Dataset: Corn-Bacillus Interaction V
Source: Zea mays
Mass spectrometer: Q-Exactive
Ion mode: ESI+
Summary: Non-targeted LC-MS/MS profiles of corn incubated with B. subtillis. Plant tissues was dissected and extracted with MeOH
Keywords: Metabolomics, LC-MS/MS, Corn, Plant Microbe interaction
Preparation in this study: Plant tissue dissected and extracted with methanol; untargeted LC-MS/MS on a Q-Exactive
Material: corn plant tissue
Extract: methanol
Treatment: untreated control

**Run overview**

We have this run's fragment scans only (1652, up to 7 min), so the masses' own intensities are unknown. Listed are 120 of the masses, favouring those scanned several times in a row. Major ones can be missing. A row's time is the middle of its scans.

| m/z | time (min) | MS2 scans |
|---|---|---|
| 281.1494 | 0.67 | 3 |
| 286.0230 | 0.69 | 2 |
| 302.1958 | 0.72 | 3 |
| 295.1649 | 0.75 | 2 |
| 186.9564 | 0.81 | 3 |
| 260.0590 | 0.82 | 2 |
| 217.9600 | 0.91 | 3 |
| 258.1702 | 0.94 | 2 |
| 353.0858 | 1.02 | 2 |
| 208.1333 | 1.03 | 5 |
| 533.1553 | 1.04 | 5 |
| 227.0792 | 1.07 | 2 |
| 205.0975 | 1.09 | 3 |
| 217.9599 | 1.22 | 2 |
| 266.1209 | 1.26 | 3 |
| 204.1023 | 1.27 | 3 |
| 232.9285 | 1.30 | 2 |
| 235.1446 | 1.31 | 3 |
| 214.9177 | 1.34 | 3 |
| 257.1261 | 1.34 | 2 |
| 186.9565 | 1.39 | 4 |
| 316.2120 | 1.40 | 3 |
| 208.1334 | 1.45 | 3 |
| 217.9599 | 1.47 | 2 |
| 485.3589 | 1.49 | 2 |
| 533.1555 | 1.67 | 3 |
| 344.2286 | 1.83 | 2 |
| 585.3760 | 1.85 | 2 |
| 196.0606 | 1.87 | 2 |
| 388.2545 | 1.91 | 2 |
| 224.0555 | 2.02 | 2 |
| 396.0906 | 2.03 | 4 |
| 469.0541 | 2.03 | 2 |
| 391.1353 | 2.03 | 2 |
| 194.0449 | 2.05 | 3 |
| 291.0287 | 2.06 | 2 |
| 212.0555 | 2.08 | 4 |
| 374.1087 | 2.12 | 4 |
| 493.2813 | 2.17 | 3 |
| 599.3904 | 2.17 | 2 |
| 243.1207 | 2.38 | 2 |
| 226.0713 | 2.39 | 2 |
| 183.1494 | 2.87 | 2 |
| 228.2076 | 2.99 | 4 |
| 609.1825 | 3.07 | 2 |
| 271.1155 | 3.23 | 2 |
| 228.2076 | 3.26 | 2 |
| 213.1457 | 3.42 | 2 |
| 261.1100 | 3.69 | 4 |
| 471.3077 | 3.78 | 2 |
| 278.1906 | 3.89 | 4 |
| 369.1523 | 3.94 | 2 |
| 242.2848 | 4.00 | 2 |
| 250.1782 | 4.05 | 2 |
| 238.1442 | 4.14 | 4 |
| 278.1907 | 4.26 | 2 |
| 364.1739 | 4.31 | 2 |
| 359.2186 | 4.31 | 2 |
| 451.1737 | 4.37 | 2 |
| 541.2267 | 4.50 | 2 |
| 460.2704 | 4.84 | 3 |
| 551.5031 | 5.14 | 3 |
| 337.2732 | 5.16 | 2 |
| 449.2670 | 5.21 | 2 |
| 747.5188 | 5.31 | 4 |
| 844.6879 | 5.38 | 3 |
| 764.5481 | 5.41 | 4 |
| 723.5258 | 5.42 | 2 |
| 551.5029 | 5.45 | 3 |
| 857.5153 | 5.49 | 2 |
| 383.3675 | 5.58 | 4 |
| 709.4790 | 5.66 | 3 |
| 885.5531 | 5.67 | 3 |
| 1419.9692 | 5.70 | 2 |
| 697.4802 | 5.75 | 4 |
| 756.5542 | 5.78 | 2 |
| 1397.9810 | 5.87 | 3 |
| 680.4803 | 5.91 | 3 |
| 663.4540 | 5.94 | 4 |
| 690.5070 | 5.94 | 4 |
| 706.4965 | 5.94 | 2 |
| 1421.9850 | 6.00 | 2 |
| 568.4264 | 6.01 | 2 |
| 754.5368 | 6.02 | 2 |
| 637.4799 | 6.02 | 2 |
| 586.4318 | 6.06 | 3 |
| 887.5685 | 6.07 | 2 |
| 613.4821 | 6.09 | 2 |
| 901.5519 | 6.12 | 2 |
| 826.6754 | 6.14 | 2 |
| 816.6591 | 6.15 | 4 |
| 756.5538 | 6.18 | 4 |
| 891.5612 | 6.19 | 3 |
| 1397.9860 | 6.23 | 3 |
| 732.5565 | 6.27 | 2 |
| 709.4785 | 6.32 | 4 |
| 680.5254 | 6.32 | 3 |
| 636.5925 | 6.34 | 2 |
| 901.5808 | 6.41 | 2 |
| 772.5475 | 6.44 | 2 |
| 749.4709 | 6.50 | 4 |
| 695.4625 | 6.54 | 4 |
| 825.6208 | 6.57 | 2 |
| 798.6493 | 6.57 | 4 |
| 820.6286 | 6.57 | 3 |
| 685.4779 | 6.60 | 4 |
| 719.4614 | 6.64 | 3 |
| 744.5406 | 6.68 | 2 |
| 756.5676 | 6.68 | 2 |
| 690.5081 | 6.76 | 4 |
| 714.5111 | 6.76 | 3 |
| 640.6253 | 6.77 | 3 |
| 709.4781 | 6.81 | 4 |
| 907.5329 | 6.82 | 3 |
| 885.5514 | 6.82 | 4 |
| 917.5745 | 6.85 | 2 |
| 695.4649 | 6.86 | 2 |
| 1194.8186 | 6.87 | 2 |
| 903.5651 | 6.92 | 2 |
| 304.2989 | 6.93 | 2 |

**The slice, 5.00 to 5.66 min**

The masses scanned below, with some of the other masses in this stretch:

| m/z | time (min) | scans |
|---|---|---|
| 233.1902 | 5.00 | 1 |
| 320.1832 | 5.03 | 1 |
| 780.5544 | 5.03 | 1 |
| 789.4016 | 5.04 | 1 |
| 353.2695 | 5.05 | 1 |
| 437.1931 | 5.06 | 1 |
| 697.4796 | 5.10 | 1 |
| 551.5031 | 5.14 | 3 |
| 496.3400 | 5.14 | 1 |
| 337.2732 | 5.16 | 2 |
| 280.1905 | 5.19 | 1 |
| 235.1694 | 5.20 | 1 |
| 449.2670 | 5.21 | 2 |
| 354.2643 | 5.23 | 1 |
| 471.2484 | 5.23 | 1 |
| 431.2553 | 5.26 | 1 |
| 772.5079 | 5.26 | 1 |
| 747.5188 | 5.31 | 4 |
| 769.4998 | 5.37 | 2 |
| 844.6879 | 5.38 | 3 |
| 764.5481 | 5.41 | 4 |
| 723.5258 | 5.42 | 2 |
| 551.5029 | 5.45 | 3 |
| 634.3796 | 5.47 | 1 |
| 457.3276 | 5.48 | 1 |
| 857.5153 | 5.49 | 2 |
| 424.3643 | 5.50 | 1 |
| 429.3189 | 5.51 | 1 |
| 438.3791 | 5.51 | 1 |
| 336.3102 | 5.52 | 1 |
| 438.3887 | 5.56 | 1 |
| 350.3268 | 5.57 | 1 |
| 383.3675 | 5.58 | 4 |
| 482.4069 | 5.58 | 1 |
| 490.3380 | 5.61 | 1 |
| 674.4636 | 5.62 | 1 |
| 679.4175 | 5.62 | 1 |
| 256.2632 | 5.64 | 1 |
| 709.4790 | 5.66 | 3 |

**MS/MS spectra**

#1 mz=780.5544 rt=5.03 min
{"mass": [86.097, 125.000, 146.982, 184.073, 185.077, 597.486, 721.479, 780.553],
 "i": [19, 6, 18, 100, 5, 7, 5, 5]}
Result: Assigned ions: 184.073 C5H15NO4P+, 125.000 C2H6O4P+, 86.097 C5H12N+. Probably PC 36:5, C44H78NO8P, as [M+H]+. Confidence 0.82.

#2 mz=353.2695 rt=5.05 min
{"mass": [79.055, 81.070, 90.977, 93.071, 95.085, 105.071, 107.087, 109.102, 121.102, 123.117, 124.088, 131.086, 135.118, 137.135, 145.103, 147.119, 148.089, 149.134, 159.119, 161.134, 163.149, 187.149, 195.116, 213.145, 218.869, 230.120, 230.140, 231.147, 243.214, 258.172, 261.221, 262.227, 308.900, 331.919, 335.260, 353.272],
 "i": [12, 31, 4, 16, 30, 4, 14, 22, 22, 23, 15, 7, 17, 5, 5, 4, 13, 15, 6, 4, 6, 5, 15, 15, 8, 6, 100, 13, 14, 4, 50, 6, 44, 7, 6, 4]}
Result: Composition C21H37O4+; not identified further.

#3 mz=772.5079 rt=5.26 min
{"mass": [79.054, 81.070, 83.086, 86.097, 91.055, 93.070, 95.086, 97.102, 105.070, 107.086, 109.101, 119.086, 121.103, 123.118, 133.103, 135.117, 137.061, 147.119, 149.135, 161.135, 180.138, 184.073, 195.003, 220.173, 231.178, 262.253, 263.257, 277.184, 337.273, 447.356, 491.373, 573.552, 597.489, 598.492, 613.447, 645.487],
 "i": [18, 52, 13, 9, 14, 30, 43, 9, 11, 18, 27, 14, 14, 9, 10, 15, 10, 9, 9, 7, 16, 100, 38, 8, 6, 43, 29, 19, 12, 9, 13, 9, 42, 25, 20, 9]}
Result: Fragments with one fitting formula: 109.101 C8H13+, 95.086 C7H11+, 93.070 C7H9+, 81.070 C6H9+, 79.054 C6H7+. Formula: undetermined. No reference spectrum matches.

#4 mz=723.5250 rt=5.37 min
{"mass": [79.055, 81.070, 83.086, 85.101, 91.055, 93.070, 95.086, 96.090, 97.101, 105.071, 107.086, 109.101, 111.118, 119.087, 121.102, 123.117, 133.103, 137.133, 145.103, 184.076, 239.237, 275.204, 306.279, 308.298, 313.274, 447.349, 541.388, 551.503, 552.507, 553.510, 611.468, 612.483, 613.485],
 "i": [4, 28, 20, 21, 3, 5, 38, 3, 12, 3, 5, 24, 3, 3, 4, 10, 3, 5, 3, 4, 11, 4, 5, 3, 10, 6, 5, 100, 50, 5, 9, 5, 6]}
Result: Fragments with one fitting formula: 109.101 C8H13+, 95.086 C7H11+, 85.101 C6H13+, 83.086 C6H11+, 81.070 C6H9+. Formula: undetermined. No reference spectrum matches.

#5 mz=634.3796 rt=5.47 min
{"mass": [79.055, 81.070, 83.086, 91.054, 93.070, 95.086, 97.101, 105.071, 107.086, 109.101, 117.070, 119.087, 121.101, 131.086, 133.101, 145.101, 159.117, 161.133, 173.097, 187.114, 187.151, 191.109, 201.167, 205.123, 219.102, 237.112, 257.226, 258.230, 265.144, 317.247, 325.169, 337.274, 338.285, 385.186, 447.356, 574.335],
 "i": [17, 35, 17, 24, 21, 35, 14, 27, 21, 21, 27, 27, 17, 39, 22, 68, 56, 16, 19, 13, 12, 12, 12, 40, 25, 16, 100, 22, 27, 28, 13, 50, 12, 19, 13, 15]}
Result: Fragments with one fitting formula: 159.117 C12H15+, 145.101 C11H13+, 131.086 C10H11+, 95.086 C7H11+, 81.070 C6H9+. Formula: undetermined. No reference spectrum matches.

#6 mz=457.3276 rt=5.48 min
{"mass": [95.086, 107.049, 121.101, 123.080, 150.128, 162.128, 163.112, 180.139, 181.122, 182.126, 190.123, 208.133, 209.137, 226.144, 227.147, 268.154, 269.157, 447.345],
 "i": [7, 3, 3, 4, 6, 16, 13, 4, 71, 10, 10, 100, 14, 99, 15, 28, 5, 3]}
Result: Best ion formula, uncertain: C24H45N2O6+. Another ion of the same compound would help confirm this. Confidence 0.83.

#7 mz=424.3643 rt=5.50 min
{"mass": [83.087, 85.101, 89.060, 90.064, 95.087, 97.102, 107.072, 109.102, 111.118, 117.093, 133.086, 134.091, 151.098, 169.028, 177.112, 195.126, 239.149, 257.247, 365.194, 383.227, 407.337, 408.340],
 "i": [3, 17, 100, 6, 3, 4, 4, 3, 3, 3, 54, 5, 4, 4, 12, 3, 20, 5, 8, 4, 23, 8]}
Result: Neutral losses: NH3 to 407.337. Assigned ions: 407.337 C22H47O6+, 239.149 C10H23O6+. Likely Laureth-5, CCCCCCCCCCCCOCCOCCOCCOCCOCCO or a close isomer (C22H46O6, [M+NH4]+). Confidence 0.80. Likely class: Organooxygen compounds.

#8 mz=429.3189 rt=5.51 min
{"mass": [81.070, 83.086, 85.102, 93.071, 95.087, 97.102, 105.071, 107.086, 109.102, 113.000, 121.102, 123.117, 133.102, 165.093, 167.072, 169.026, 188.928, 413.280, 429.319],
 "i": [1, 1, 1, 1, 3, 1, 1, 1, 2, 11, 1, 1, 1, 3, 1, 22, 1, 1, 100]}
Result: Appears at about the same time as scan 7, and together they fit one molecule, C22H46O6, as [M+NH4]+ there and [M+Na]+ here. That would make the ion C22H46NaO6+.

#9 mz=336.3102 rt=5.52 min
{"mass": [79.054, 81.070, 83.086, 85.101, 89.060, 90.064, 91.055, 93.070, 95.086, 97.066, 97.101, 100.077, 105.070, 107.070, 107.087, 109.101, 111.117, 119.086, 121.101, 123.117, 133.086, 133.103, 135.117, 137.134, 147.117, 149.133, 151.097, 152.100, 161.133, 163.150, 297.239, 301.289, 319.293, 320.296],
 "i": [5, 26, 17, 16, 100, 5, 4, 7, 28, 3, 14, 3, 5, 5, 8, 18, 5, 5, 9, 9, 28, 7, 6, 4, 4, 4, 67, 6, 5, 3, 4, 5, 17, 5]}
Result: Assigned product ions: 151.097 C6H15O4+, 109.101 C8H13+, 95.086 C7H11+, 81.070 C6H9+. Likely Triethylene Glycol Monododecyl Ether, CCCCCCCCCCCCOCCOCCOCCO or a close isomer (C18H38O4, [M+NH4]+). Confidence 0.78. Likely class: Organooxygen compounds.

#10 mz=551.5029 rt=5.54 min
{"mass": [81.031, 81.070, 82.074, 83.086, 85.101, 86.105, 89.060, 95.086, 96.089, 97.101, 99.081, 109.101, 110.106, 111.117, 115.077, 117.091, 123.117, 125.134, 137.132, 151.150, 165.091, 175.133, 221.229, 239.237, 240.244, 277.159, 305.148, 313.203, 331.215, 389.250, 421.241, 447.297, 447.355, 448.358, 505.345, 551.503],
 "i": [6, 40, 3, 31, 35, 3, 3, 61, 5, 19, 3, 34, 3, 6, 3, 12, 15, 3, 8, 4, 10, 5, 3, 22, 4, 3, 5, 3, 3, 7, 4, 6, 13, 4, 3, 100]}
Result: Fragments: 95.086 C7H11+, 85.101 C6H13+, 81.070 C6H9+. Best ion formula, uncertain: C35H67O4+.

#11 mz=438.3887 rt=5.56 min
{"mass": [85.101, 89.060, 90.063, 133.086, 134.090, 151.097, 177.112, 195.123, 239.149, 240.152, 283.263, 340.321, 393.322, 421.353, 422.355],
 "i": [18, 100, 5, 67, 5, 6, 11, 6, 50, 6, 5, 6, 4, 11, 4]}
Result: Fragments with one fitting formula: 89.060 C4H9O2+, 85.101 C6H13+. Formula: undetermined. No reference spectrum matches.

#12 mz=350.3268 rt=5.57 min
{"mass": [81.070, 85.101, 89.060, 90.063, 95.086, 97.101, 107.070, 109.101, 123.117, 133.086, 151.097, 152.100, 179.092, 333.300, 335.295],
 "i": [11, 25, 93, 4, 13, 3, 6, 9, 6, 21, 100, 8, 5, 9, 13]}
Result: Peaks explained: 151.097 C6H15O4+, 95.086 C7H11+, 85.101 C6H13+. Tentatively 2-[2-(2-tridecoxyethoxy)ethoxy]ethanol, CCCCCCCCCCCCCOCCOCCOCCO or a related isomer (C19H40O4, [M+NH4]+). Confidence 0.56. Likely class: Organooxygen compounds.

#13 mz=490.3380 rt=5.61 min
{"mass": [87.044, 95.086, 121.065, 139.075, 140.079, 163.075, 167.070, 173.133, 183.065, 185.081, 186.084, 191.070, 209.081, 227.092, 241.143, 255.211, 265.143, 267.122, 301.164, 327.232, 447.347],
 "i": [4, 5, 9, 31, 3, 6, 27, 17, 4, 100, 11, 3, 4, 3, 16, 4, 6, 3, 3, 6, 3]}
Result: Assigned ions: 185.081 C9H13O4+, 173.133 C13H17+, 167.070 C9H11O3+, 139.075 C8H11O2+. C25H48NO8+; most likely C25H44O8 as [M+NH4]+. No structure assigned. Confidence 0.90. Likely class: Carboxylic acids and derivatives.

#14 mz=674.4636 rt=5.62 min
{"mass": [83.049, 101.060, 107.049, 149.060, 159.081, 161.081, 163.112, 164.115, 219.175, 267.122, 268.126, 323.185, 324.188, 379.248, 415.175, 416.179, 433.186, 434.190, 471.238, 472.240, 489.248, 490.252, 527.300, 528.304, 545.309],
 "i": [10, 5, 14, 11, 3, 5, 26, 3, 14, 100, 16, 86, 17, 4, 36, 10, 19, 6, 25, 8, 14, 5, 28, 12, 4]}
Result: Peaks explained: 323.185 C18H27O5+, 267.122 C14H19O5+. Likely CC(C)(C)c1cc(CCC(=O)OCC(CO)(CO)COC(=O)CCc2cc(C(C)(C)C)c(O)c(C(C)(C)C)c2)cc(C(C)(C)C)c1O (C39H60O8, [M+NH4]+). Confidence 0.76. Likely class: Benzene and substituted derivatives.
Possible structures for C39H60O8 [M+NH4]+ (probability): CC(C)(C)c1cc(CCC(=O)OCC(CO)(CO)COC(=O)CCc2cc(C(C)(C)C)c(O)c(C(C)(C)C)c2)cc(C(C)(C)C)c1O, p=0.76; not listed, p=0.24

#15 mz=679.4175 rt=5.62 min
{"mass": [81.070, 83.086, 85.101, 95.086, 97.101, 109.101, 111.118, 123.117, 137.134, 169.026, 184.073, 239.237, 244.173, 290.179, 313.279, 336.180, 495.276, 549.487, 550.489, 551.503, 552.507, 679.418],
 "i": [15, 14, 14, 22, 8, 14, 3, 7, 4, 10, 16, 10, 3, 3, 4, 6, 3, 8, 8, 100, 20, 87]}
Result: Appears at about the same time as scan 14, and together they fit one molecule, C39H60O8, as [M+NH4]+ there and [M+Na]+ here. So this ion is probably C39H60NaO8+.

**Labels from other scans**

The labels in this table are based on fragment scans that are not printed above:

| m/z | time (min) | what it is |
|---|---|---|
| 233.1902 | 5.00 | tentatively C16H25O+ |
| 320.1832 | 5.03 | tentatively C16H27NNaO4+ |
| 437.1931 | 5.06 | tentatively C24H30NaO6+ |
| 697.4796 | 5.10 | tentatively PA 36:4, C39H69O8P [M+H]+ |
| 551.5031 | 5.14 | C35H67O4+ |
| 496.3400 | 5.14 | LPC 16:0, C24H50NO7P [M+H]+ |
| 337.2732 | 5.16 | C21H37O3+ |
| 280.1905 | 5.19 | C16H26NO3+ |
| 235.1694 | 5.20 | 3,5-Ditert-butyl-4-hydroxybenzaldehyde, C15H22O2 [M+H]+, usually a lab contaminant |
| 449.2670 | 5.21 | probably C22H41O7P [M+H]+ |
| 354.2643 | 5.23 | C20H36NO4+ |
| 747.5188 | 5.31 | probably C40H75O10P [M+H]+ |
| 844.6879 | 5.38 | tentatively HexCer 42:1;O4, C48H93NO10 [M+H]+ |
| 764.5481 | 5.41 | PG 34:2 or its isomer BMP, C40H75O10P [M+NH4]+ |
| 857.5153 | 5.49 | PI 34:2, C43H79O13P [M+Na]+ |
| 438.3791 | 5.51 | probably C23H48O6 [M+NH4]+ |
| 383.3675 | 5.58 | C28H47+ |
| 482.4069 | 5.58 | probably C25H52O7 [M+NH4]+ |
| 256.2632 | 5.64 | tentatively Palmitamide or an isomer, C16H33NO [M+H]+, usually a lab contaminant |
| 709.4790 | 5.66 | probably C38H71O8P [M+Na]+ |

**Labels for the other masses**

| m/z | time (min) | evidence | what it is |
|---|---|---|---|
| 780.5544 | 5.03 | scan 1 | likely PC 36:5, C44H78NO8P [M+H]+ |
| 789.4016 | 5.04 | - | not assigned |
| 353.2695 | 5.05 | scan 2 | probably C21H37O4+ |
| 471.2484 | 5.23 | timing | probably [M+Na]+ of the molecule that gives 449.2670 (C22H41O7P) |
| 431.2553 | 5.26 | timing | probably [M+H-H2O]+ of the molecule that gives 449.2670 (C22H41O7P) |
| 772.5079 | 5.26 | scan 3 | not assigned |
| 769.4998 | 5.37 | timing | probably [M+Na]+ of the molecule that gives 747.5188 (C40H75O10P) |
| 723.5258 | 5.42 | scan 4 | not assigned |
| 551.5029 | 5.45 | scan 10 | tentatively C35H67O4+ |
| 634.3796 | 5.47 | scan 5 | not assigned |
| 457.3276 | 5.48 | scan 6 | tentatively C24H45N2O6+ |
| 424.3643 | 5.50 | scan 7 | likely Laureth-5 or an isomer, C22H46O6 [M+NH4]+, usually a lab contaminant |
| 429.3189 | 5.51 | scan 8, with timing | probably [M+Na]+ of the molecule that gives 424.3643 (likely Laureth-5 or an isomer), usually a lab contaminant |
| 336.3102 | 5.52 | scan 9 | likely Triethylene Glycol Monododecyl Ether or an isomer, C18H38O4 [M+NH4]+, usually a lab contaminant |
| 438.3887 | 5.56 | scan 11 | not assigned |
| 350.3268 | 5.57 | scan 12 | tentatively 2-[2-(2-tridecoxyethoxy)ethoxy]ethanol or an isomer, C19H40O4 [M+NH4]+, usually a lab contaminant |
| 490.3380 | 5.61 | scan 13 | probably C25H44O8 [M+NH4]+ |
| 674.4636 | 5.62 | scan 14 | likely CC(C)(C)c1cc(CCC(=O)OCC(CO)(CO)COC(=O)CCc2cc(C(C)(C)C)c(O)c(C(C)(C)C)c2)cc(C(C)(C)C)c1O, C39H60O8 [M+NH4]+, usually a lab contaminant |
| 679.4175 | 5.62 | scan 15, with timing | probably [M+Na]+ of the molecule that gives 674.4636 (C39H60O8), usually a lab contaminant |

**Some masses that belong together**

- At 5.21 min, 3 masses probably come from one molecule, C22H41O7P: 449.2670 [M+H]+, 471.2484 [M+Na]+ and 431.2553 [M+H-H2O]+.
- At 5.31 min, 2 masses probably come from one molecule, C40H75O10P: 747.5188 [M+H]+ and 769.4998 [M+Na]+.
- At 5.50 min, 2 masses probably come from one molecule, likely Laureth-5 or an isomer (C22H46O6), usually a lab contaminant: 424.3643 [M+NH4]+ and 429.3189 [M+Na]+.
- At 5.62 min, 2 masses probably come from one molecule, likely CC(C)(C)c1cc(CCC(=O)OCC(CO)(CO)COC(=O)CCc2cc(C(C)(C)C)c(O)c(C(C)(C)C)c2)cc(C(C)(C)C)c1O (C39H60O8), usually a lab contaminant: 674.4636 [M+NH4]+ and 679.4175 [M+Na]+.